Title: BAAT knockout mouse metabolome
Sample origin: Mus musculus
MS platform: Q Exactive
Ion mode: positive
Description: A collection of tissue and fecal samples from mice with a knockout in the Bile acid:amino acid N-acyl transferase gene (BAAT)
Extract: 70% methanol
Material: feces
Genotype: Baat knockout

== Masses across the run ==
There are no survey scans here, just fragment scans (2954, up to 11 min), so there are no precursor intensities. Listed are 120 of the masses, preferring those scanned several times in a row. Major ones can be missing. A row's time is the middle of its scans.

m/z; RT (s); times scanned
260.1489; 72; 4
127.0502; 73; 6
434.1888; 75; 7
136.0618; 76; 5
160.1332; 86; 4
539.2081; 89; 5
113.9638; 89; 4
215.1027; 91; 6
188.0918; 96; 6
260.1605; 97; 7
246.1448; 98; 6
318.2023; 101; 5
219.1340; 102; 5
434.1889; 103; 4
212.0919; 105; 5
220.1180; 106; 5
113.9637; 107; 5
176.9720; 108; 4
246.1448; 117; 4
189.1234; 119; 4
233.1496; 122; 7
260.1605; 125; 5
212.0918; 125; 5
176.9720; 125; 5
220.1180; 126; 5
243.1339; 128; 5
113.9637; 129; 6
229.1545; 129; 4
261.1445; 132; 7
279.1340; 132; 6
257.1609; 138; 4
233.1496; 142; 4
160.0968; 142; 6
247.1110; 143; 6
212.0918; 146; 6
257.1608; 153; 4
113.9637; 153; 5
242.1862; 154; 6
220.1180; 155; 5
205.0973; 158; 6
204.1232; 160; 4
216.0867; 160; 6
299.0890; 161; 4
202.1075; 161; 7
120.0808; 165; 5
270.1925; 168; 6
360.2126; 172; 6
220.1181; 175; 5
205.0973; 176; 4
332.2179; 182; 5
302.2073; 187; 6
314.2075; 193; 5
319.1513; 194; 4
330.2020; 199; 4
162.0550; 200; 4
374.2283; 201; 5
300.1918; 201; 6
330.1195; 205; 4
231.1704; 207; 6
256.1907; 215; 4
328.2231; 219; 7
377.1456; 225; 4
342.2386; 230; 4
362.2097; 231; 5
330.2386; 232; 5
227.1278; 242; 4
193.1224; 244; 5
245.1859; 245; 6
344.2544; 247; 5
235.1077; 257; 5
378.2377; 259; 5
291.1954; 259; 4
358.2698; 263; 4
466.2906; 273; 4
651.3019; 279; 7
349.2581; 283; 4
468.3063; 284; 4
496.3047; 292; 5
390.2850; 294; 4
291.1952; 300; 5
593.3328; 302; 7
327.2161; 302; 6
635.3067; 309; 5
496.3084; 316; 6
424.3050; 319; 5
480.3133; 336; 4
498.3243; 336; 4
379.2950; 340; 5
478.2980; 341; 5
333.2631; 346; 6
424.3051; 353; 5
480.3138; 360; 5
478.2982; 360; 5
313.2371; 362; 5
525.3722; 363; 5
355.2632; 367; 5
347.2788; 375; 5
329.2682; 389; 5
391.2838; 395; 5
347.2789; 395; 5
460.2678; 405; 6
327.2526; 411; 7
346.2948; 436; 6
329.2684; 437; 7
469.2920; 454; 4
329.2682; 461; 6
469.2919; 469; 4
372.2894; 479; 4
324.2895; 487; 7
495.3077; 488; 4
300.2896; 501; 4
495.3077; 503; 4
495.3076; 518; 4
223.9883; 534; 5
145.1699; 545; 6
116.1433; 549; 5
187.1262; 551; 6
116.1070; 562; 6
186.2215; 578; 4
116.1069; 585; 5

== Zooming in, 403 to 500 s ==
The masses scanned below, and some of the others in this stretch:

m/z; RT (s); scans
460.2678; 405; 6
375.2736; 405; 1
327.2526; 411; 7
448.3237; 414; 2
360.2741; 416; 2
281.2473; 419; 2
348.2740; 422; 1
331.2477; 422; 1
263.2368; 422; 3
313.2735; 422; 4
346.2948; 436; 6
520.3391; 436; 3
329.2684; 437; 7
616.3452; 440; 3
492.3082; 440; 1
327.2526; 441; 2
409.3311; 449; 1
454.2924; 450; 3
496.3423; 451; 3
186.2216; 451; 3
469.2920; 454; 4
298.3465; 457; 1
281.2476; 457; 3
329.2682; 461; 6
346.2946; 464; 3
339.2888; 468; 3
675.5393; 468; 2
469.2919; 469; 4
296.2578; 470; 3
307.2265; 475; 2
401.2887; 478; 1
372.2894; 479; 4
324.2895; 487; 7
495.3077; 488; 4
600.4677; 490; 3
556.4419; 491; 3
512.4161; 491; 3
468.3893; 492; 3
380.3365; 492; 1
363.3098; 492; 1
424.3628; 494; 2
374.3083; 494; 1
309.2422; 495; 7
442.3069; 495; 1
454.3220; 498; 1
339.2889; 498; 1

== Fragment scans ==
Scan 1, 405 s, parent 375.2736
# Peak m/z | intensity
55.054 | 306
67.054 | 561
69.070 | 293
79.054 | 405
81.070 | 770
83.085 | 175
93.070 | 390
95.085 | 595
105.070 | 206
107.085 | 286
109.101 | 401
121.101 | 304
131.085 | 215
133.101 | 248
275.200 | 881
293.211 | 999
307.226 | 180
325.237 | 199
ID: Ion C20H39O6+, likely [M+H]+ of C20H38O6; structure open. Confidence 0.99. Likely class: Fatty Acyls.
Candidates for C20H38O6 [M+H]+, with the chance of each:
Dimethyl (+/-)-phloionate, COC(=O)CCCCCCCC(O)C(O)CCCCCCCC(=O)OC (0.11)
none of these (0.89)
Assigned peaks:
55.054: C4H7+
67.054: C5H7+
69.070: C5H9+
79.054: C6H7+
81.070: C6H9+
83.085: C6H11+
93.070: C7H9+
95.085: C7H11+
105.070: C8H9+
107.085: C8H11+
109.101: C8H13+
131.085: C10H11+
133.101: C10H13+
275.200: C18H27O2+
293.211: C18H29O3+
307.226: C19H31O3+
325.237: C19H33O4+

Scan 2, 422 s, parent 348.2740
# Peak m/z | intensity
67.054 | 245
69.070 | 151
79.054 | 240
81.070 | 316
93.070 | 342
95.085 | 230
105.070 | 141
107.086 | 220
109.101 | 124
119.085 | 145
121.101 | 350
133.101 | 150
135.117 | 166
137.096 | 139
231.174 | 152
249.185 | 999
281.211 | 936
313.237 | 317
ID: Ion C18H38NO5+, likely [M+NH4]+ of C18H34O5; structure open. Confidence 0.94. Likely class: Fatty Acyls.
Candidates for C18H34O5 [M+NH4]+, with the chance of each:
COC(=O)CCCCCCCC(O)CCCCCCC(=O)OC (in silico) (0.11)
COC(=O)CCCCCCCCC(O)CCCCCC(=O)OC (in silico) (0.03)
none of these (0.86)
Assigned peaks:
67.054: C5H7+
69.070: C5H9+
79.054: C6H7+
81.070: C6H9+
93.070: C7H9+
95.085: C7H11+
105.070: C8H9+
107.086: C8H11+
109.101: C8H13+
119.085: C9H11+
133.101: C10H13+
135.117: C10H15+
137.096: C9H13O+
231.174: C16H23O+
249.185: C16H25O2+
281.211: C17H29O3+
313.237: C18H33O4+ (H2O + NH3 lost)

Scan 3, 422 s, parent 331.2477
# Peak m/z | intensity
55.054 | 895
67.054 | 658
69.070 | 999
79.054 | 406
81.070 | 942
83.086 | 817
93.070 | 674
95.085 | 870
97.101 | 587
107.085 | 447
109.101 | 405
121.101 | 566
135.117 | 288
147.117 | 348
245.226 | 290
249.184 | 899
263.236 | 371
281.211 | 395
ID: Appears at about the same time as scan 2, and the two masses fit one molecule, C18H34O5, as [M+NH4]+ there and [M+H]+ here. The ion is then C18H35O5+.
Assigned peaks:
55.054: C4H7+
67.054: C5H7+
69.070: C5H9+
79.054: C6H7+
81.070: C6H9+
83.086: C6H11+
93.070: C7H9+
95.085: C7H11+
97.101: C7H13+
107.085: C8H11+
109.101: C8H13+
135.117: C10H15+
147.117: C11H15+

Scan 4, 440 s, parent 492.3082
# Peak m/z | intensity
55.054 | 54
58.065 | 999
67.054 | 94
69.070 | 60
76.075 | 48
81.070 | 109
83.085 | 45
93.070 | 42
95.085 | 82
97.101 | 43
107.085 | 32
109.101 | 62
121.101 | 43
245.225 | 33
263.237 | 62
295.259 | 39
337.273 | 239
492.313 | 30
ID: Ion C24H47NO7P+, likely [M+H]+ of C24H46NO7P; structure open. Confidence 0.91. Likely class: Glycerophospholipids.
Candidates for C24H46NO7P [M+H]+, with the chance of each:
CCCCCC=CCC=CCCCCCCCC(=O)OCC(O)COP(=O)(O)OCCNC (in silico) (0.16)
CCCCCC=CCC=CCCCCCCCC(=O)OC(CO)COP(=O)(O)OCCNC (in silico) (0.06)
none of these (0.78)
Assigned peaks:
55.054: C4H7+
58.065: C3H8N+
67.054: C5H7+
69.070: C5H9+
76.075: C3H10NO+
81.070: C6H9+
83.085: C6H11+
93.070: C7H9+
95.085: C7H11+
97.101: C7H13+
109.101: C8H13+
263.237: C18H31O+
337.273: C21H37O3+
492.313: precursor

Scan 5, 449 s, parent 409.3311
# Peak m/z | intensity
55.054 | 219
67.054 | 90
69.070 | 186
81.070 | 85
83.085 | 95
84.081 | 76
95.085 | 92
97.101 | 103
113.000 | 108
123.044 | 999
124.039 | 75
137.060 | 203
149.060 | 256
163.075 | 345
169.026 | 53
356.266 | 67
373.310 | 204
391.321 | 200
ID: Ion C25H45O4+, likely [M+H]+ of C25H44O4; structure open. Confidence 0.96. Likely class: Fatty Acyls.
Assigned peaks:
55.054: C4H7+
67.054: C5H7+
69.070: C5H9+
81.070: C6H9+
83.085: C6H11+
95.085: C7H11+
97.101: C7H13+
123.044: C7H7O2+
137.060: C8H9O2+
149.060: C9H9O2+
163.075: C10H11O2+
373.310: C25H41O2+ (2 H2O lost)
391.321: C25H43O3+ (H2O lost)

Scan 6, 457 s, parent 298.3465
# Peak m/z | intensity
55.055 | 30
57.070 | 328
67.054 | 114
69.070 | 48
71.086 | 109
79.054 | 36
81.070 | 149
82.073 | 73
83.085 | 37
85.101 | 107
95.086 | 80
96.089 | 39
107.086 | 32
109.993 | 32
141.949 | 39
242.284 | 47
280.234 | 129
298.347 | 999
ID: Ion formula C20H44N+; adduct and structure open. Confidence 1.00. Likely class: Organonitrogen compounds.
Assigned peaks:
55.055: C4H7+
57.070: C4H9+
69.070: C5H9+
71.086: C5H11+
83.085: C6H11+
85.101: C6H13+
242.284: C16H36N+ (C4H8 lost)
298.347: precursor

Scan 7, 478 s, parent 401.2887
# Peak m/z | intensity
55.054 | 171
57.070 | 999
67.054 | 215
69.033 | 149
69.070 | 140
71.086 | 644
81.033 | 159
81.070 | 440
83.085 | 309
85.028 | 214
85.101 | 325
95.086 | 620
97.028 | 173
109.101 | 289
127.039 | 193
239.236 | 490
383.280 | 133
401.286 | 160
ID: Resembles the [M+H]+ spectrum of Ascorbyl palmitate (CCCCCCCCCCCCCCCC(=O)OCC(O)C1OC(=O)C(O)=C1O, m/z 415.2690); the precursor differs by +H2 -O. Formula C22H40O6, [M+H]+. Reads as a carbonyl reduced to CH2. The formula is firmer than the structure.
Assigned peaks:
55.054: C4H7+
57.070: C4H9+
67.054: C5H7+
69.033: C4H5O+
69.070: C5H9+
71.086: C5H11+
81.033: C5H5O+
81.070: C6H9+
83.085: C6H11+
85.028: C4H5O2+
85.101: C6H13+
95.086: C7H11+
97.028: C5H5O2+
109.101: C8H13+
127.039: C6H7O3+
239.236: C16H31O+
401.286: precursor

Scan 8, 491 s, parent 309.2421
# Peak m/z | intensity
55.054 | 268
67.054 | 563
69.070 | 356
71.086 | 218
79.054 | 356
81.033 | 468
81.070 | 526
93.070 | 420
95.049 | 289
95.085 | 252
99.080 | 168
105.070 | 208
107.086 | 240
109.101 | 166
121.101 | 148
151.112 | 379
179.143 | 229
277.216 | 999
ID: A weak lead: FA 18:3;O methyl ester, C19H32O3, [M+H]+. Confidence 0.63.
Assigned peaks:
55.054: C4H7+
67.054: C5H7+
69.070: C5H9+
71.086: C5H11+
79.054: C6H7+
81.033: C5H5O+
81.070: C6H9+
93.070: C7H9+
95.049: C6H7O+
95.085: C7H11+
99.080: C6H11O+
105.070: C8H9+
107.086: C8H11+
109.101: C8H13+
151.112: C10H15O+
179.143: C12H19O+
277.216: C18H29O2+ (CH4O lost)

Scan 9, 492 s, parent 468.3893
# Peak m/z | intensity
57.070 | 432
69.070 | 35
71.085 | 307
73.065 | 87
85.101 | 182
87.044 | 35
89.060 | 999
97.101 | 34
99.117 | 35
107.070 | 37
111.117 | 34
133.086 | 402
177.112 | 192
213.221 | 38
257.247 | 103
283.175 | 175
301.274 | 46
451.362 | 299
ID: Tentatively Hexaethylene glycol monododecyl ether, CCCCCCCCCCCCOCCOCCOCCOCCOCCOCCO or a related isomer (C24H50O7, [M+NH4]+). Confidence 0.57. Likely class: Organooxygen compounds.
Assigned peaks:
57.070: C4H9+
71.085: C5H11+
73.065: C4H9O+
85.101: C6H13+
257.247: C16H33O2+
283.175: C12H27O7+
451.362: C24H51O7+ (NH3 lost)

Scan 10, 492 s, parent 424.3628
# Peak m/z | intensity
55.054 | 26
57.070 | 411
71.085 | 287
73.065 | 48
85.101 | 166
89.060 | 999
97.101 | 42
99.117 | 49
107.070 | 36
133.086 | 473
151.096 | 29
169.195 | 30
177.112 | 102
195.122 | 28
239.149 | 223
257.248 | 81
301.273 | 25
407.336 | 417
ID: Likely Laureth-5, CCCCCCCCCCCCOCCOCCOCCOCCOCCO or a close isomer (C22H46O6, [M+NH4]+). Confidence 0.74. Likely class: Organooxygen compounds.
Assigned peaks:
57.070: C4H9+
71.085: C5H11+
73.065: C4H9O+
85.101: C6H13+
97.101: C7H13+
99.117: C7H15+
239.149: C10H23O6+
407.336: C22H47O6+ (NH3 lost)

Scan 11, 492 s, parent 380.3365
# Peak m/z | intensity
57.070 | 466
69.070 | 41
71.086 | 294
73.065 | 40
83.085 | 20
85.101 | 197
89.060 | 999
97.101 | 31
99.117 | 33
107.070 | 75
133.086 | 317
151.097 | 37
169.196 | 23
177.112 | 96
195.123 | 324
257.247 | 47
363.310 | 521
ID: Likely 3,6,9,12-Tetraoxatetracosan-1-ol, CCCCCCCCCCCCOCCOCCOCCOCCO or a close isomer (C20H42O5, [M+NH4]+). Confidence 0.79. Likely class: Organooxygen compounds.
Assigned peaks:
57.070: C4H9+
69.070: C5H9+
71.086: C5H11+
73.065: C4H9O+
85.101: C6H13+
107.070: C4H11O3+
195.123: C8H19O5+
363.310: C20H43O5+ (NH3 lost)

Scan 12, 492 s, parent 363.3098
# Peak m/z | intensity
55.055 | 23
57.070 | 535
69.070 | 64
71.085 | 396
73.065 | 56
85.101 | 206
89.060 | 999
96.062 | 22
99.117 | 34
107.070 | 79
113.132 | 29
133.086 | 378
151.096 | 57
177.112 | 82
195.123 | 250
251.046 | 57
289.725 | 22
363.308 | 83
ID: Comes out with scan 11, and together they fit one molecule, C20H42O5, as [M+NH4]+ there and [M+H]+ here. Level 2: 3,6,9,12-Tetraoxatetracosan-1-ol | C20H42O5 | [M+H]+ | O(CCOCCO)CCOCCOCCCCCCCCCCCC The spectrum does not place double bonds or branches.
Assigned peaks:
55.055: C4H7+
57.070: C4H9+
69.070: C5H9+
71.085: C5H11+
73.065: C4H9O+
85.101: C6H13+
99.117: C7H15+
107.070: C4H11O3+
113.132: C8H17+
151.096: C6H15O4+
195.123: C8H19O5+
363.308: precursor

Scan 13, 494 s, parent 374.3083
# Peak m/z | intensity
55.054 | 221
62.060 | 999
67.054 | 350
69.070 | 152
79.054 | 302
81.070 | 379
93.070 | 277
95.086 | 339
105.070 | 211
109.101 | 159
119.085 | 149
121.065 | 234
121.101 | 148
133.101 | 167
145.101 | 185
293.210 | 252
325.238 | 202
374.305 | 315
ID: Fragments with one fitting formula: 145.101 C11H13+, 133.101 C10H13+, 121.065 C8H9O+, 119.085 C9H11+, 109.101 C8H13+, 105.070 C8H9+, 95.086 C7H11+, 93.070 C7H9+, 81.070 C6H9+, 79.054 C6H7+, 69.070 C5H9+, 67.054 C5H7+, 62.060 C2H8NO+, 55.054 C4H7+. Ranked ion formulas (unconfirmed): C21H44NO2S+ 0.34.

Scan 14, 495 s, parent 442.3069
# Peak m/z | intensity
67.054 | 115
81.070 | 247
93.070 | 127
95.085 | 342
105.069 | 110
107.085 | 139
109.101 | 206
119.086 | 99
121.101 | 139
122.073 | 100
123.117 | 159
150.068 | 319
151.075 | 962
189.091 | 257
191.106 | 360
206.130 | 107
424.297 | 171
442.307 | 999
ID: Neutral losses: H2O to 424.297. Ranked ion formulas (unconfirmed): C26H40N3O3+ 0.74. The first would be C26H39N3O3 as [M+H]+. Assuming C26H40N3O3+: peaks explained: 424.297 C26H38N3O2+, 206.130 C11H16N3O+, 191.106 C12H15O2+, 189.091 C12H13O2+, 151.075 C9H11O2+, 123.117 C9H15+, 119.086 C9H11+, 109.101 C8H13+, 107.085 C8H11+, 105.069 C8H9+, 95.085 C7H11+, 93.070 C7H9+, 81.070 C6H9+, 67.054 C5H7+.

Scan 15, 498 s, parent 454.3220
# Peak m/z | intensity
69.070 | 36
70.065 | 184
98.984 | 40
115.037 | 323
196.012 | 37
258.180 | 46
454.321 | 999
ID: Fragments with one fitting formula: 70.065 C4H8N+, 69.070 C5H9+. Often a marker: 70.065 (proline immonium); isomers are possible.

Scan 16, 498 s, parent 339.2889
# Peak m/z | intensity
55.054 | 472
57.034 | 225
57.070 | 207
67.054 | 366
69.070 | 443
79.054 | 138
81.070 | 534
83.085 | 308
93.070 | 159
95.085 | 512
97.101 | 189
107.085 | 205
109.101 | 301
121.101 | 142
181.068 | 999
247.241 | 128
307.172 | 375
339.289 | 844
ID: Ion formula C21H39O3+; adduct and structure open. Confidence 1.00. Likely class: Glycerolipids. May be an in-source fragment.
Assigned peaks:
55.054: C4H7+
57.034: C3H5O+
57.070: C4H9+
67.054: C5H7+
69.070: C5H9+
79.054: C6H7+
81.070: C6H9+
83.085: C6H11+
93.070: C7H9+
95.085: C7H11+
97.101: C7H13+
107.085: C8H11+
109.101: C8H13+
247.241: C18H31+ (C3H8O3 lost)
339.289: precursor

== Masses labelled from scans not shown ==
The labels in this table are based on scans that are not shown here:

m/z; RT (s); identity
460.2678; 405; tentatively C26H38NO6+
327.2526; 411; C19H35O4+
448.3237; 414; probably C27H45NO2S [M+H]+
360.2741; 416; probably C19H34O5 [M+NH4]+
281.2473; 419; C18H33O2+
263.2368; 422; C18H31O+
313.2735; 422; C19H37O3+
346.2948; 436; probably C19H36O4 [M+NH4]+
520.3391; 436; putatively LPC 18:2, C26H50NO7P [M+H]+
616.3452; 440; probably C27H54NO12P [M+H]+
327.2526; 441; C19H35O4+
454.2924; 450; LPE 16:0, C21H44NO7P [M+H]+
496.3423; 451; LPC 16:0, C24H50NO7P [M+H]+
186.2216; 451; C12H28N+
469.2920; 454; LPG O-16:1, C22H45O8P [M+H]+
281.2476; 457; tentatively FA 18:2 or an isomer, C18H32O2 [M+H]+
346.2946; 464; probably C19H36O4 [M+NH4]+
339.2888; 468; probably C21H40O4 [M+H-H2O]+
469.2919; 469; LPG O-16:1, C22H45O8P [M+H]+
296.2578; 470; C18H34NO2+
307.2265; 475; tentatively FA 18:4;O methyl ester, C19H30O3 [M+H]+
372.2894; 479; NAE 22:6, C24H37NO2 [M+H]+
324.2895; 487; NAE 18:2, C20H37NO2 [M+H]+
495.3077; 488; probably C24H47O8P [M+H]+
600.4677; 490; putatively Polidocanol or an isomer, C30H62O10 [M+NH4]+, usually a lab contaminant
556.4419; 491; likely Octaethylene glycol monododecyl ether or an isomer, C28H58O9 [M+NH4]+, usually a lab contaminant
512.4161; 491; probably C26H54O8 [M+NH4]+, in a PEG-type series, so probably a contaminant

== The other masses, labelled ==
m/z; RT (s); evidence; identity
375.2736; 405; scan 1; probably C20H38O6 [M+H]+
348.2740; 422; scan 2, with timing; probably [M+NH4]+ of the molecule that gives 331.2477 (C18H34O5)
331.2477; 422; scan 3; probably C18H34O5 [M+H]+
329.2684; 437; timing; probably [M+H]+ of the molecule that gives 346.2948 (C19H36O4)
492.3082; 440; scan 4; probably C24H46NO7P [M+H]+
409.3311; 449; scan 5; probably C25H44O4 [M+H]+
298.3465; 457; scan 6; C20H44N+
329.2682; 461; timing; probably [M+H]+ of the molecule that gives 346.2946 (C19H36O4)
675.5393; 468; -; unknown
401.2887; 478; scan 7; probably C22H40O6 [M+H]+
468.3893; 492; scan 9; tentatively Hexaethylene glycol monododecyl ether or an isomer, C24H50O7 [M+NH4]+, usually a lab contaminant
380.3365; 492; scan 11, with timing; probably [M+NH4]+ of the molecule that gives 363.3098 (putatively 3,6,9,12-Tetraoxatetracosan-1-ol or an isomer), usually a lab contaminant
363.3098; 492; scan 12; putatively 3,6,9,12-Tetraoxatetracosan-1-ol or an isomer, C20H42O5 [M+H]+, usually a lab contaminant
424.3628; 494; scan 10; likely Laureth-5 or an isomer, C22H46O6 [M+NH4]+, usually a lab contaminant
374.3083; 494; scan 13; unknown
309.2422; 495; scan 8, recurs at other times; tentatively FA 18:3;O methyl ester, C19H32O3 [M+H]+ (perhaps background, or a peak's tail)
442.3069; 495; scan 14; unknown
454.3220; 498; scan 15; unknown
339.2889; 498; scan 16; C21H39O3+

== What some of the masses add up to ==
- At 422 s, 2 masses probably come from one molecule, C18H34O5: 331.2477 [M+H]+ and 348.2740 [M+NH4]+.
- At 436 s, 2 masses probably come from one molecule, C19H36O4: 346.2948 [M+NH4]+ and 329.2684 [M+H]+.
- At 464 s, 2 masses probably come from one molecule, C19H36O4: 346.2946 [M+NH4]+ and 329.2682 [M+H]+.
- At 492 s, 2 masses probably come from one molecule, putatively 3,6,9,12-Tetraoxatetracosan-1-ol or an isomer (C20H42O5), usually a lab contaminant: 363.3098 [M+H]+ and 380.3365 [M+NH4]+.